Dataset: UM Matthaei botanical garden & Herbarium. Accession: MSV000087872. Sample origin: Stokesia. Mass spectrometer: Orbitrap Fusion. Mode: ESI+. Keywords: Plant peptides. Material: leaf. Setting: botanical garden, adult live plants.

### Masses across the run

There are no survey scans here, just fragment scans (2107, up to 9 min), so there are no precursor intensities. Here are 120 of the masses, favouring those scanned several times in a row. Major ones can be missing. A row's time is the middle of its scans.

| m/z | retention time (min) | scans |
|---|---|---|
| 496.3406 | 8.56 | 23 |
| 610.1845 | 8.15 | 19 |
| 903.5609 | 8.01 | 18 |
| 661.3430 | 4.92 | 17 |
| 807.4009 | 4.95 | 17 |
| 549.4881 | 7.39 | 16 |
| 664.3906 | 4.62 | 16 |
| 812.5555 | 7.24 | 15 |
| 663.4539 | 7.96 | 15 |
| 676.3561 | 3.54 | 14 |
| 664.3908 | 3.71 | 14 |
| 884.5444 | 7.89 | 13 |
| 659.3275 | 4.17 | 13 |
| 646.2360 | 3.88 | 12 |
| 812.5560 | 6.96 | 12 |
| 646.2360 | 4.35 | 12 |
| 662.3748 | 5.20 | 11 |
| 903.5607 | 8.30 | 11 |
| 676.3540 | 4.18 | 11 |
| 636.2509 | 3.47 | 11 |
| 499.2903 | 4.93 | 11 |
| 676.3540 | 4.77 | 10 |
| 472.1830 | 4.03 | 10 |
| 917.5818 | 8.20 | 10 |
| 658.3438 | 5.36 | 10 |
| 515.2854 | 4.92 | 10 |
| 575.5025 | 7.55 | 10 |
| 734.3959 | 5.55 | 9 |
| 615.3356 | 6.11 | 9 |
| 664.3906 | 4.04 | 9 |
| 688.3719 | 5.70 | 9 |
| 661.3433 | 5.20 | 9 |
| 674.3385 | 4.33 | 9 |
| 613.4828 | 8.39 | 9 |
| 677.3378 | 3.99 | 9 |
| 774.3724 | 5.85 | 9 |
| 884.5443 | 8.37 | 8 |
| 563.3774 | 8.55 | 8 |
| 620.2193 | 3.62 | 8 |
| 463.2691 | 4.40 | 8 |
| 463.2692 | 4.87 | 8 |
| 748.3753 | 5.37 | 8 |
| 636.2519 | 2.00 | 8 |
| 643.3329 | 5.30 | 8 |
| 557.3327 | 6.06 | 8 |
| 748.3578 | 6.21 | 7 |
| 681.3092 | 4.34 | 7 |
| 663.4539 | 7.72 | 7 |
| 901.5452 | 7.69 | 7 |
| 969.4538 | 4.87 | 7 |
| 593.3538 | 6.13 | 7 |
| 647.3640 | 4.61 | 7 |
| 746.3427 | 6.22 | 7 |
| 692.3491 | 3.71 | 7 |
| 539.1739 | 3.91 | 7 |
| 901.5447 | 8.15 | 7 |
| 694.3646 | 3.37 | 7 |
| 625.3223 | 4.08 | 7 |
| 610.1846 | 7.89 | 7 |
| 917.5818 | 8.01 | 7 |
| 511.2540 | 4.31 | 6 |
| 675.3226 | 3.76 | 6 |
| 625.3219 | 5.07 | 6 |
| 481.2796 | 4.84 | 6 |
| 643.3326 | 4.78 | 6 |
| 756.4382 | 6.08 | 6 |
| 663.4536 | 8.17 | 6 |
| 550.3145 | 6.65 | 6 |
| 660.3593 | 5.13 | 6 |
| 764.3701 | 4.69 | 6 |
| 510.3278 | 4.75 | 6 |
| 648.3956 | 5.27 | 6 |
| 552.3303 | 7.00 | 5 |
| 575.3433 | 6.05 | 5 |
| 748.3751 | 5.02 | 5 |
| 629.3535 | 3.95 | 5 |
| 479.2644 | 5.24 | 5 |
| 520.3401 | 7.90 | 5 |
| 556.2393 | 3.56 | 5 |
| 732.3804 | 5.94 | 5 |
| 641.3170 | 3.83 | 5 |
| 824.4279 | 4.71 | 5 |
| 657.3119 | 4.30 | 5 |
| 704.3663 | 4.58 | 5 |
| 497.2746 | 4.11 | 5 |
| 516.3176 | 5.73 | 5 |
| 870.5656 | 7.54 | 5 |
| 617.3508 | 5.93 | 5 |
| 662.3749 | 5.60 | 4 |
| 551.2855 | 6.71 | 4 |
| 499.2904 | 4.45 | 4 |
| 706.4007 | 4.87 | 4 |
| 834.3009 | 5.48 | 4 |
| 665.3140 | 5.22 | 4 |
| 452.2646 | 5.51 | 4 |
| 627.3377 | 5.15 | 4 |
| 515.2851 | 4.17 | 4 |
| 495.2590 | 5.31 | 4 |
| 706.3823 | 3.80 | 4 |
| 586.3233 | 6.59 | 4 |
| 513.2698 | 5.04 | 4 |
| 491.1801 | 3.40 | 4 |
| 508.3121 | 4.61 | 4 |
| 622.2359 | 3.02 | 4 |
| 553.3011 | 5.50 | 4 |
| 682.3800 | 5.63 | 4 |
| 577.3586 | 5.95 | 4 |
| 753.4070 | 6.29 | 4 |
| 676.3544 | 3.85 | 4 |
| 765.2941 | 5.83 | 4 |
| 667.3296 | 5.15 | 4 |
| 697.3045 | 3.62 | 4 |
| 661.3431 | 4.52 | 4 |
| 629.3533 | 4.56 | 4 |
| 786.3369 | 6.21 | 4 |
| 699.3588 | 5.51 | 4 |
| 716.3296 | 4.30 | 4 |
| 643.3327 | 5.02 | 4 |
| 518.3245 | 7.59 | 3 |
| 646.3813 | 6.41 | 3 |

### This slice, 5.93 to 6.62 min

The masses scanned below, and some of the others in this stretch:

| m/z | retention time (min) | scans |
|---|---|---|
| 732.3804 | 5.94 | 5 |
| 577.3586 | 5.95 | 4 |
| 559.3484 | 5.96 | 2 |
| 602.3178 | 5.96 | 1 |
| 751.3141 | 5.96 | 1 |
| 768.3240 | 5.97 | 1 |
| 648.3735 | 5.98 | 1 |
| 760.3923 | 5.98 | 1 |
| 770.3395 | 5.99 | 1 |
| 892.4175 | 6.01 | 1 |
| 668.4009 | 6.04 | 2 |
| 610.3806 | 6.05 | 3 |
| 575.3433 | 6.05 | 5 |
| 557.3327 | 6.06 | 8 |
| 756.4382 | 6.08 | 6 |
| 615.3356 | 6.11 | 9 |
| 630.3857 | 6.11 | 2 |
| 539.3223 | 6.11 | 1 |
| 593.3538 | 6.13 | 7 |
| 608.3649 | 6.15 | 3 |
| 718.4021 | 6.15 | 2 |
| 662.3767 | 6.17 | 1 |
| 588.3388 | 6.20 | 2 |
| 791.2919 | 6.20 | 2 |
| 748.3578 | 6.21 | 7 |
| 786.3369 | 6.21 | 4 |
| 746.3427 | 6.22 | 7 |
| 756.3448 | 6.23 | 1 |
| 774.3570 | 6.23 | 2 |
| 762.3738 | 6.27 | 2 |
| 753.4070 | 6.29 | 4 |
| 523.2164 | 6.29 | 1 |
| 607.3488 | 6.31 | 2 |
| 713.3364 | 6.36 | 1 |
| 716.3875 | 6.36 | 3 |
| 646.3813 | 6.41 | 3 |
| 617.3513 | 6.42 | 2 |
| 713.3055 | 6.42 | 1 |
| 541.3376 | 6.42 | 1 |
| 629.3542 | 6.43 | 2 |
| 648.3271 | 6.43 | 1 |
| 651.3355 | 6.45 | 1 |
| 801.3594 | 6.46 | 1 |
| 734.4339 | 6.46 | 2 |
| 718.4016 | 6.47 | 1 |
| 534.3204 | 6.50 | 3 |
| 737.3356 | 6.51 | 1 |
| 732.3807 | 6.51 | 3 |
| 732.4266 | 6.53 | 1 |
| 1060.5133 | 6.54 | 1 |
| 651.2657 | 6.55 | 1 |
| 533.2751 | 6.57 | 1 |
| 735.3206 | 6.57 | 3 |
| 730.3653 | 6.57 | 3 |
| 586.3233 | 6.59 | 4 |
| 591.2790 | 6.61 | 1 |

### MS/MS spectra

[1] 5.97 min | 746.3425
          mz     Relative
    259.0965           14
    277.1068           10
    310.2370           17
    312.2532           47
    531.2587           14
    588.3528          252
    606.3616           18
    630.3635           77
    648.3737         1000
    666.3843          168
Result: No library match. Candidate ion formulas, none certain: C35H58NO12P2+ 0.19. Precursor loses SO3 to 666.3843.

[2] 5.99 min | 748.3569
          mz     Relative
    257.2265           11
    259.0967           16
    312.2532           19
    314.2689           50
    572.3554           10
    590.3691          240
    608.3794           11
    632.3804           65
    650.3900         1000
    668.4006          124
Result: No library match. Candidate ion formulas, none certain: C35H60NO12P2+ 0.10. Precursor loses SO3 to 668.4006.

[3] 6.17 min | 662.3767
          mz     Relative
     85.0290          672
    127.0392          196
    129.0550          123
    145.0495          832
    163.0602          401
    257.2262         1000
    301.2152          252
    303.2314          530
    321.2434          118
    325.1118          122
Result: Ion C32H56NO13+, likely [M+NH4]+ of C32H52O13; structure open.
Assigned peaks: 85.0290 C4H5O2+ | 127.0392 C6H7O3+ | 129.0550 C6H9O3+ | 145.0495 C6H9O4+ | 163.0602 C6H11O5+ | 257.2262 C19H29+ | 301.2152 C20H29O2+ | 303.2314 C20H31O2+ | 321.2434 C20H33O3+ | 325.1118 C12H21O10+

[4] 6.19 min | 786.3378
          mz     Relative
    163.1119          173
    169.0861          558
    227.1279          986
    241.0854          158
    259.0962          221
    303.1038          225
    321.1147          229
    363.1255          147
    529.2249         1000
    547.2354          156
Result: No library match. Formula: undetermined. Fragments with one fitting formula: 163.1119 C11H15O+.

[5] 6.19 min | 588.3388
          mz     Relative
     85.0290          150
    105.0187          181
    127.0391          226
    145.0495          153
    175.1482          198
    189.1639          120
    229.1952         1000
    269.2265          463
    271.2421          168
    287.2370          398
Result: Ion C29H50NO11+, likely [M+NH4]+ of C29H46O11; structure open. Class: Prenol lipids.
Assigned peaks: 85.0290 C4H5O2+ | 105.0187 C3H5O4+ | 127.0391 C6H7O3+ | 145.0495 C6H9O4+ | 175.1482 C13H19+ | 189.1639 C14H21+ | 229.1952 C17H25+ | 269.2265 C20H29+ | 271.2421 C20H31+ | 287.2370 C20H31O+

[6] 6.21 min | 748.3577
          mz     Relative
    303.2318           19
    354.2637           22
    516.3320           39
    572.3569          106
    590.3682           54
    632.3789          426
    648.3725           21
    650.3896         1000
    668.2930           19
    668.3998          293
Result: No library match. Candidate ion formulas, none certain: C33H59NNaO14S+ 0.10. Precursor loses SO3 to 668.3998.

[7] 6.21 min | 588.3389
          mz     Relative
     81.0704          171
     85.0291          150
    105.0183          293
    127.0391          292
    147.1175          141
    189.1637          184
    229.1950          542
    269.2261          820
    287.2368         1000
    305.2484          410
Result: Ion C29H50NO11+, likely [M+NH4]+ of C29H46O11; structure open.
Assigned peaks: 81.0704 C6H9+ | 85.0291 C4H5O2+ | 105.0183 C3H5O4+ | 127.0391 C6H7O3+ | 147.1175 C11H15+ | 189.1637 C14H21+ | 229.1950 C17H25+ | 269.2261 C20H29+ | 287.2368 C20H31O+ | 305.2484 C20H33O2+

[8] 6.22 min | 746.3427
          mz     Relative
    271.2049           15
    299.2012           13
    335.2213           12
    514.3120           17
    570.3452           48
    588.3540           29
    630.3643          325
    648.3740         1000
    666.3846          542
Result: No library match. Candidate ion formulas, none certain: C35H58NO12P2+ 0.12. Precursor loses SO3 to 666.3846.

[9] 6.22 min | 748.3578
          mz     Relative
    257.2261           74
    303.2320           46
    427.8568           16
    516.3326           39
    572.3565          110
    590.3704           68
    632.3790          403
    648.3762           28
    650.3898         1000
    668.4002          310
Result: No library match. Candidate ion formulas, none certain: C35H60NO12P2+ 0.16. Precursor loses SO3 to 668.4002.

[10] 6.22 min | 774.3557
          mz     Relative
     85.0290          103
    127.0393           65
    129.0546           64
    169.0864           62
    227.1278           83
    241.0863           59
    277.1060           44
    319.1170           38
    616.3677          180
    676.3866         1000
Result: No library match. Formula: undetermined. Fragments with one fitting formula: 127.0393 C6H7O3+, 85.0290 C4H5O2+.

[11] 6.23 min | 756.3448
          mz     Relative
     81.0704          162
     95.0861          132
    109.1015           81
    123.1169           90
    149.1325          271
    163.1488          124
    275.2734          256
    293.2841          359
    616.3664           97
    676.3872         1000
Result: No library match. Formula: undetermined. Precursor loses SO3 to 676.3872. Fragments with one fitting formula: 163.1488 C12H19+, 149.1325 C11H17+, 123.1169 C9H15+, 109.1015 C8H13+, 95.0861 C7H11+, 81.0704 C6H9+.

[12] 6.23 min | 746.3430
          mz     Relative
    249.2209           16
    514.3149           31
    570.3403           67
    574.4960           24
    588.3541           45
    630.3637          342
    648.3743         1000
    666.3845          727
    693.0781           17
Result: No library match. Candidate ion formulas, none certain: C35H58NO12P2+ 0.17. Precursor loses SO3 to 666.3845.

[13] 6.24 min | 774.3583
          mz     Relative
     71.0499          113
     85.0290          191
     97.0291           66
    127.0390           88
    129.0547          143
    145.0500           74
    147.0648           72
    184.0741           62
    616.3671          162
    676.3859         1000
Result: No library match. Formula: undetermined. Fragments with one fitting formula: 97.0291 C5H5O2+, 85.0290 C4H5O2+, 71.0499 C4H7O+.

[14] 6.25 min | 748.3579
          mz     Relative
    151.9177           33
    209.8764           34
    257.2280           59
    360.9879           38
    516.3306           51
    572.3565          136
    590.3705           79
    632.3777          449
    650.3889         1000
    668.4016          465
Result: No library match. Candidate ion formulas, none certain: C35H60NO12P2+ 0.11. Precursor loses SO3 to 668.4016.

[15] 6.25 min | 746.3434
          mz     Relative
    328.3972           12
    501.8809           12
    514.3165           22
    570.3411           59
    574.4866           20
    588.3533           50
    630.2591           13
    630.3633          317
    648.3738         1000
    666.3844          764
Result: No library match. Candidate ion formulas, none certain: C35H58NO12P2+ 0.15.

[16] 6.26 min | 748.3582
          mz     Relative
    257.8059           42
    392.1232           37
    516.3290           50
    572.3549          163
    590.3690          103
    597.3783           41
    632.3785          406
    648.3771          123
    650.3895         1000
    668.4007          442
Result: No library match. Candidate ion formulas, none certain: C35H60NO12P2+ 0.12. Precursor loses SO3 to 668.4007.

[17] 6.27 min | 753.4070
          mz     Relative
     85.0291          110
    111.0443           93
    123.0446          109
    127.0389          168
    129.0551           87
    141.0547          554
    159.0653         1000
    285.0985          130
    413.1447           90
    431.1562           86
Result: Tentative composition C39H61O14+. A better scan would help confirm this.
Assigned peaks: 85.0291 C4H5O2+ | 111.0443 C6H7O2+ | 123.0446 C7H7O2+ | 127.0389 C6H7O3+ | 129.0551 C6H9O3+ | 141.0547 C7H9O3+ | 159.0653 C7H11O4+ | 285.0985 C13H17O7+ | 413.1447 C19H25O10+ | 431.1562 C19H27O11+

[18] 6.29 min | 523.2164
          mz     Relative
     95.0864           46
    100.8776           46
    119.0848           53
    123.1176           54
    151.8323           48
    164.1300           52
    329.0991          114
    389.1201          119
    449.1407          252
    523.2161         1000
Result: Ion C24H36NaO11+, likely [M+Na]+ of C24H36O11; structure open. A better scan would help confirm this.
Assigned peaks: 95.0864 C7H11+ | 119.0848 C9H11+ | 123.1176 C9H15+ | 329.0991 C16H18NaO6+ | 389.1201 C18H22NaO8+ | 449.1407 C20H26NaO10+ loss of C4H10O | 523.2161 precursor

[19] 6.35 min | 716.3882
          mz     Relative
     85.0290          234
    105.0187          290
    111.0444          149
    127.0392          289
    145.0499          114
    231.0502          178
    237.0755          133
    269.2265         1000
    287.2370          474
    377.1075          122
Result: Ion C35H58NO14+, likely [M+NH4]+ of C35H54O14; structure open.
Assigned peaks: 85.0290 C4H5O2+ | 105.0187 C3H5O4+ | 111.0444 C6H7O2+ | 127.0392 C6H7O3+ | 145.0499 C6H9O4+ | 231.0502 C9H11O7+ | 237.0755 C12H13O5+ | 269.2265 C20H29+ | 287.2370 C20H31O+ | 377.1075 C15H21O11+

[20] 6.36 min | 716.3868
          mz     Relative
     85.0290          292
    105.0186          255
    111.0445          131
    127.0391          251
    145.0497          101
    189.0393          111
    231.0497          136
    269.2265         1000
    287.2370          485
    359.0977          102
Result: Ion C35H58NO14+, likely [M+NH4]+ of C35H54O14; structure open. Class: Prenol lipids.
Assigned peaks: 85.0290 C4H5O2+ | 105.0186 C3H5O4+ | 111.0445 C6H7O2+ | 127.0391 C6H7O3+ | 145.0497 C6H9O4+ | 189.0393 C7H9O6+ | 231.0497 C9H11O7+ | 269.2265 C20H29+ | 287.2370 C20H31O+ | 359.0977 C15H19O10+

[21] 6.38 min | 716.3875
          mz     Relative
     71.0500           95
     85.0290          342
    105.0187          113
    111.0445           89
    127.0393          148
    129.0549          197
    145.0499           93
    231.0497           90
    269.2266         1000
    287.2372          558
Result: Ion C35H58NO14+, likely [M+NH4]+ of C35H54O14; structure open. Class: Prenol lipids.
Assigned peaks: 71.0500 C4H7O+ | 85.0290 C4H5O2+ | 105.0187 C3H5O4+ | 111.0445 C6H7O2+ | 127.0393 C6H7O3+ | 129.0549 C6H9O3+ | 145.0499 C6H9O4+ | 231.0497 C9H11O7+ | 269.2266 C20H29+ | 287.2372 C20H31O+

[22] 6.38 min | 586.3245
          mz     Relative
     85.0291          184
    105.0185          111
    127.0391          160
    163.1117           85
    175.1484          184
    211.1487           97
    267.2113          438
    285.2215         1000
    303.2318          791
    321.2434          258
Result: Ion C29H48NO11+, likely [M+NH4]+ of C29H44O11; structure open.
Assigned peaks: 85.0291 C4H5O2+ | 105.0185 C3H5O4+ | 127.0391 C6H7O3+ | 163.1117 C11H15O+ | 175.1484 C13H19+ | 211.1487 C16H19+ | 267.2113 C20H27+ | 285.2215 C20H29O+ | 303.2318 C20H31O2+ | 321.2434 C20H33O3+

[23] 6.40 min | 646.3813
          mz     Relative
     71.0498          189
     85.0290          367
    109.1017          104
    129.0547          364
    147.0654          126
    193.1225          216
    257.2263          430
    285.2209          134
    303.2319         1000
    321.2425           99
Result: Ion C32H56NO12+, likely [M+NH4]+ of C32H52O12; structure open.
Assigned peaks: 71.0498 C4H7O+ | 85.0290 C4H5O2+ | 109.1017 C8H13+ | 129.0547 C6H9O3+ | 147.0654 C6H11O4+ | 193.1225 C12H17O2+ | 257.2263 C19H29+ | 285.2209 C20H29O+ | 303.2319 C20H31O2+ | 321.2425 C20H33O3+

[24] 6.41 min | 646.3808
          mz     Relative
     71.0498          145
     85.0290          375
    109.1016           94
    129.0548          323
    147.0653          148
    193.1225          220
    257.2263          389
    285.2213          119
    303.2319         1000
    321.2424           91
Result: Ion C32H56NO12+, likely [M+NH4]+ of C32H52O12; structure open.
Assigned peaks: 71.0498 C4H7O+ | 85.0290 C4H5O2+ | 109.1016 C8H13+ | 129.0548 C6H9O3+ | 147.0653 C6H11O4+ | 193.1225 C12H17O2+ | 257.2263 C19H29+ | 285.2213 C20H29O+ | 303.2319 C20H31O2+ | 321.2424 C20H33O3+

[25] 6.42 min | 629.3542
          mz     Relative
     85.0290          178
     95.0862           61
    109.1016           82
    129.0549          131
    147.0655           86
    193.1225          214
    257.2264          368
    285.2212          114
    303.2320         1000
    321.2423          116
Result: Appears at about the same time as scan 23, and together they fit one molecule, C32H52O12, as [M+NH4]+ there and [M+H]+ here. The ion is then C32H53O12+.
Assigned peaks: 85.0290 C4H5O2+ | 95.0862 C7H11+ | 109.1016 C8H13+ | 129.0549 C6H9O3+ | 147.0655 C6H11O4+ | 193.1225 C12H17O2+ | 257.2264 C19H29+ | 285.2212 C20H29O+ | 303.2320 C20H31O2+ | 321.2423 C20H33O3+

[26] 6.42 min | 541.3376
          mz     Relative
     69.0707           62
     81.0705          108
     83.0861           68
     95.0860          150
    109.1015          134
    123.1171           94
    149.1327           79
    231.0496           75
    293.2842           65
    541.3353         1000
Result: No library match. Formula: undetermined. Fragments with one fitting formula: 149.1327 C11H17+, 123.1171 C9H15+, 109.1015 C8H13+, 95.0860 C7H11+, 83.0861 C6H11+, 81.0705 C6H9+, 69.0707 C5H9+.

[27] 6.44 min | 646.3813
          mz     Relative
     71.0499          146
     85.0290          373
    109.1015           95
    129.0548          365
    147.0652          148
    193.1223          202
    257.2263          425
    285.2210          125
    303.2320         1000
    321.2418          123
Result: Ion C32H56NO12+, likely [M+NH4]+ of C32H52O12; structure open.
Assigned peaks: 71.0499 C4H7O+ | 85.0290 C4H5O2+ | 109.1015 C8H13+ | 129.0548 C6H9O3+ | 147.0652 C6H11O4+ | 193.1223 C12H17O2+ | 257.2263 C19H29+ | 285.2210 C20H29O+ | 303.2320 C20H31O2+ | 321.2418 C20H33O3+

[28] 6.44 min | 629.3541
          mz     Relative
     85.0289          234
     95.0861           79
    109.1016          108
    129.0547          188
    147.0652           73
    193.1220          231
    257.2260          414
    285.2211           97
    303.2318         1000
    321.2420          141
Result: Comes out with scan 23, and together they fit one molecule, C32H52O12, as [M+NH4]+ there and [M+H]+ here. That would make the ion C32H53O12+.
Assigned peaks: 85.0289 C4H5O2+ | 95.0861 C7H11+ | 109.1016 C8H13+ | 129.0547 C6H9O3+ | 147.0652 C6H11O4+ | 193.1220 C12H17O2+ | 257.2260 C19H29+ | 285.2211 C20H29O+ | 303.2318 C20H31O2+ | 321.2420 C20H33O3+

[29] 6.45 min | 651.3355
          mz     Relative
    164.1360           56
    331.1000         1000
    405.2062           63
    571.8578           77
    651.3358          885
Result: Elutes with scan 23, and together they fit one molecule, C32H52O12, as [M+NH4]+ there and [M+Na]+ here. So this ion is probably C32H52NaO12+.
Assigned peaks: 331.1000 C12H20NaO9+ | 651.3358 precursor

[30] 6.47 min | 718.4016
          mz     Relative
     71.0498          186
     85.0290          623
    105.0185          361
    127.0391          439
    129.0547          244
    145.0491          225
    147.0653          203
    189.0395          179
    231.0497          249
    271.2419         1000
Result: Ion C35H60NO14+, likely [M+NH4]+ of C35H56O14; structure open.
Assigned peaks: 71.0498 C4H7O+ | 85.0290 C4H5O2+ | 105.0185 C3H5O4+ | 127.0391 C6H7O3+ | 129.0547 C6H9O3+ | 145.0491 C6H9O4+ | 147.0653 C6H11O4+ | 189.0395 C7H9O6+ | 231.0497 C9H11O7+ | 271.2419 C20H31+

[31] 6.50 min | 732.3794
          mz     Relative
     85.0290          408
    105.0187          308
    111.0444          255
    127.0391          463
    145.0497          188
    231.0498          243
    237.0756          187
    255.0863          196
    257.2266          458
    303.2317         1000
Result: Ion C35H58NO15+, likely [M+NH4]+ of C35H54O15; structure open.
Assigned peaks: 85.0290 C4H5O2+ | 105.0187 C3H5O4+ | 111.0444 C6H7O2+ | 127.0391 C6H7O3+ | 145.0497 C6H9O4+ | 231.0498 C9H11O7+ | 237.0756 C12H13O5+ | 255.0863 C12H15O6+ | 257.2266 C19H29+ | 303.2317 C20H31O2+

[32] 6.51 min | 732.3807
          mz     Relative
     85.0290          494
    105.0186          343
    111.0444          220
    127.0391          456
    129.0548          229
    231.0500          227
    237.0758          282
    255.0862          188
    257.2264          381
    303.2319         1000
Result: Ion C35H58NO15+, likely [M+NH4]+ of C35H54O15; structure open. Class: Prenol lipids.
Assigned peaks: 85.0290 C4H5O2+ | 105.0186 C3H5O4+ | 111.0444 C6H7O2+ | 127.0391 C6H7O3+ | 129.0548 C6H9O3+ | 231.0500 C9H11O7+ | 237.0758 C12H13O5+ | 255.0862 C12H15O6+ | 257.2264 C19H29+ | 303.2319 C20H31O2+

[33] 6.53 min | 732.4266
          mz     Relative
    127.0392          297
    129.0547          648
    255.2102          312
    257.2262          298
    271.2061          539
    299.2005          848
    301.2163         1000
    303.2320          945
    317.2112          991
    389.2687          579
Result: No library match. Candidate ion formulas, none certain: C38H63NNaO11+ 0.08. Fragments with one fitting formula: 129.0547 C6H9O3+, 127.0392 C6H7O3+.

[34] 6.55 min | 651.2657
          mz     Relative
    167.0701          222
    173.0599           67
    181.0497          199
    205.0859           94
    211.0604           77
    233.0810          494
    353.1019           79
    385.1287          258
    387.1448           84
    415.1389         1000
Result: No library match. Candidate ion formulas, none certain: C32H43O14+ 0.84. If right, neutral C32H42O14, [M+H]+. If C32H43O14+: fragment formulas: 415.1389 C22H23O8+, 387.1448 C21H23O7+, 385.1287 C21H21O7+, 353.1019 C20H17O6+, 233.0810 C13H13O4+, 211.0604 C10H11O5+, 205.0859 C12H13O3+, 181.0497 C9H9O4+, 173.0599 C11H9O2+, 167.0701 C9H11O3+.

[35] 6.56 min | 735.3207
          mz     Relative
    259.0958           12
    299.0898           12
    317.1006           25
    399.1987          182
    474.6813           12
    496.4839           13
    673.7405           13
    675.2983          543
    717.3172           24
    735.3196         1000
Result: Composition C35H52NaO15+; not identified further.
Assigned peaks: 317.1006 C15H18NaO6+ | 399.1987 C18H32NaO8+ | 675.2983 C33H48NaO13+ loss of C2H4O2 | 735.3196 precursor

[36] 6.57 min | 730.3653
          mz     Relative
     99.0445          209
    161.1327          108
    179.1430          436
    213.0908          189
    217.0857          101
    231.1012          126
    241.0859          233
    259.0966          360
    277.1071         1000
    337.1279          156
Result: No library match. Candidate ion formulas, none certain: C35H56NO15+ 0.70. If right, neutral C35H52O15, [M+NH4]+. If C35H56NO15+: assigned ions: 337.1279 C17H21O7+, 277.1071 C15H17O5+, 259.0966 C15H15O4+, 241.0859 C15H13O3+, 231.1012 C14H15O3+, 217.0857 C13H13O3+, 213.0908 C14H13O2+, 179.1430 C12H19O+, 161.1327 C12H17+, 99.0445 C5H7O2+.

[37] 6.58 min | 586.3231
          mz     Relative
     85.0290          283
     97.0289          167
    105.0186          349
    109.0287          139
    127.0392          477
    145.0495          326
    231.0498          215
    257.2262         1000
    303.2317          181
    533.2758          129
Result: Ion C29H48NO11+, likely [M+NH4]+ of C29H44O11; structure open.
Assigned peaks: 85.0290 C4H5O2+ | 97.0289 C5H5O2+ | 105.0186 C3H5O4+ | 109.0287 C6H5O2+ | 127.0392 C6H7O3+ | 145.0495 C6H9O4+ | 231.0498 C9H11O7+ | 257.2262 C19H29+ | 303.2317 C20H31O2+ | 533.2758 C29H41O9+ loss of 2 H2O + NH3

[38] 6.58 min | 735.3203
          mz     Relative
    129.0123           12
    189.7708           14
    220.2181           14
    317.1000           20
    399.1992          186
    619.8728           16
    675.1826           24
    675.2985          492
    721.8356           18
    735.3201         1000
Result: Composition C35H52NaO15+; not identified further.
Assigned peaks: 399.1992 C18H32NaO8+ | 675.2985 C33H48NaO13+ loss of C2H4O2 | 735.3201 precursor

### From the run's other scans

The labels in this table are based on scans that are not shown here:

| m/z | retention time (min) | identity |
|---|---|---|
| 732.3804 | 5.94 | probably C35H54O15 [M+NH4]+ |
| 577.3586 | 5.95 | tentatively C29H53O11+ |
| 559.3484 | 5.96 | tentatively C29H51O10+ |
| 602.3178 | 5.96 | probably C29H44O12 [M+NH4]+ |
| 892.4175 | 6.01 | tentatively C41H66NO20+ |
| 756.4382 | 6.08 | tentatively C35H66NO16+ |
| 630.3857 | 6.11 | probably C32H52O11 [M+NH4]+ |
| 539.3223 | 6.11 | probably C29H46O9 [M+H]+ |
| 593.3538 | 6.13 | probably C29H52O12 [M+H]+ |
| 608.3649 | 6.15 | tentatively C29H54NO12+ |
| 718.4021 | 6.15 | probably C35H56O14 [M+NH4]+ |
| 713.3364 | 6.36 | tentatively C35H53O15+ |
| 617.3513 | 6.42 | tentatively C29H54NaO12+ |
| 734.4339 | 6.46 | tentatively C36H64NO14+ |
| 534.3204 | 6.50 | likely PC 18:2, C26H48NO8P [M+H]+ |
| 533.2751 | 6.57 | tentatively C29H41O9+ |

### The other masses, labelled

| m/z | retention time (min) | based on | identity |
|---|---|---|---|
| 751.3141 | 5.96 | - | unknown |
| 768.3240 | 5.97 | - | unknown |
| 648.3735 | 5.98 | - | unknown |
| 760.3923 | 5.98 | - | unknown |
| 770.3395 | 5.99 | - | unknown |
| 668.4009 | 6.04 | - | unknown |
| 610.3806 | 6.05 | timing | probably [M+NH4]+ of the molecule that gives 593.3538 (C29H52O12) |
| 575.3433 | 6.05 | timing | probably [M+H-H2O]+ of the molecule that gives 593.3538 (C29H52O12) |
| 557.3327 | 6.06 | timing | probably [M+H-2H2O]+ of the molecule that gives 593.3538 (C29H52O12) |
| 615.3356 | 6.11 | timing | probably [M+Na]+ of the molecule that gives 593.3538 (C29H52O12) |
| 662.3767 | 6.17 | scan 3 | probably C32H52O13 [M+NH4]+ |
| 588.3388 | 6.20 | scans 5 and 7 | probably C29H46O11 [M+NH4]+ |
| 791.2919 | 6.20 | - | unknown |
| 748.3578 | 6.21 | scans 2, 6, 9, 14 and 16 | unknown |
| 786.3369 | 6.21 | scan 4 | unknown |
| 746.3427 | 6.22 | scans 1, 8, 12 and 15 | unknown |
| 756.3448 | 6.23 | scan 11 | unknown |
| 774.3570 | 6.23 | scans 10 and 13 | unknown |
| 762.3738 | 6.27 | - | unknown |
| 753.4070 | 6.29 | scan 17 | tentatively C39H61O14+ |
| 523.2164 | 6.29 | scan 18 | probably C24H36O11 [M+Na]+ |
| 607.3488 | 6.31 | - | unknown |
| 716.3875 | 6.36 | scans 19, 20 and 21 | probably C35H54O14 [M+NH4]+ |
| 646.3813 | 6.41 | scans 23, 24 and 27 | probably C32H52O12 [M+NH4]+ |
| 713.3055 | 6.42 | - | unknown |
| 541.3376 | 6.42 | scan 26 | unknown |
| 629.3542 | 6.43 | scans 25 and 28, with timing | probably [M+H]+ of the molecule that gives 646.3813 (C32H52O12) |
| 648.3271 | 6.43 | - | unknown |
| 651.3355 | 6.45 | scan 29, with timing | probably [M+Na]+ of the molecule that gives 646.3813 (C32H52O12) |
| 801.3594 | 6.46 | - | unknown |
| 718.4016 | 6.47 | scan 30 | probably C35H56O14 [M+NH4]+ |
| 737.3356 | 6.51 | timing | probably [M+Na]+ of the molecule that gives 732.3807 (C35H54O15) |
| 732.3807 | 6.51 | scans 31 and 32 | probably C35H54O15 [M+NH4]+ |
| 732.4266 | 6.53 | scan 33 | unknown |
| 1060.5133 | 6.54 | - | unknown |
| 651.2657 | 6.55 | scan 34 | unknown |
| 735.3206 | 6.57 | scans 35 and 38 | C35H52NaO15+ |
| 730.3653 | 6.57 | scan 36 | unknown |
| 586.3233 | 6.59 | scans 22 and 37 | probably C29H44O11 [M+NH4]+ |
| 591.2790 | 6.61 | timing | probably [M+Na]+ of the molecule that gives 586.3233 (C29H44O11) |

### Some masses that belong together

- At 6.13 min, 5 masses probably come from one molecule, C29H52O12: 593.3538 [M+H]+, 615.3356 [M+Na]+, 610.3806 [M+NH4]+, 575.3433 [M+H-H2O]+ and 557.3327 [M+H-2H2O]+.
- At 6.41 min, 3 masses probably come from one molecule, C32H52O12: 646.3813 [M+NH4]+, 629.3542 [M+H]+ and 651.3355 [M+Na]+.
- At 6.51 min, 2 masses probably come from one molecule, C35H54O15: 732.3807 [M+NH4]+ and 737.3356 [M+Na]+.
- At 6.59 min, 2 masses probably come from one molecule, C29H44O11: 586.3233 [M+NH4]+ and 591.2790 [M+Na]+.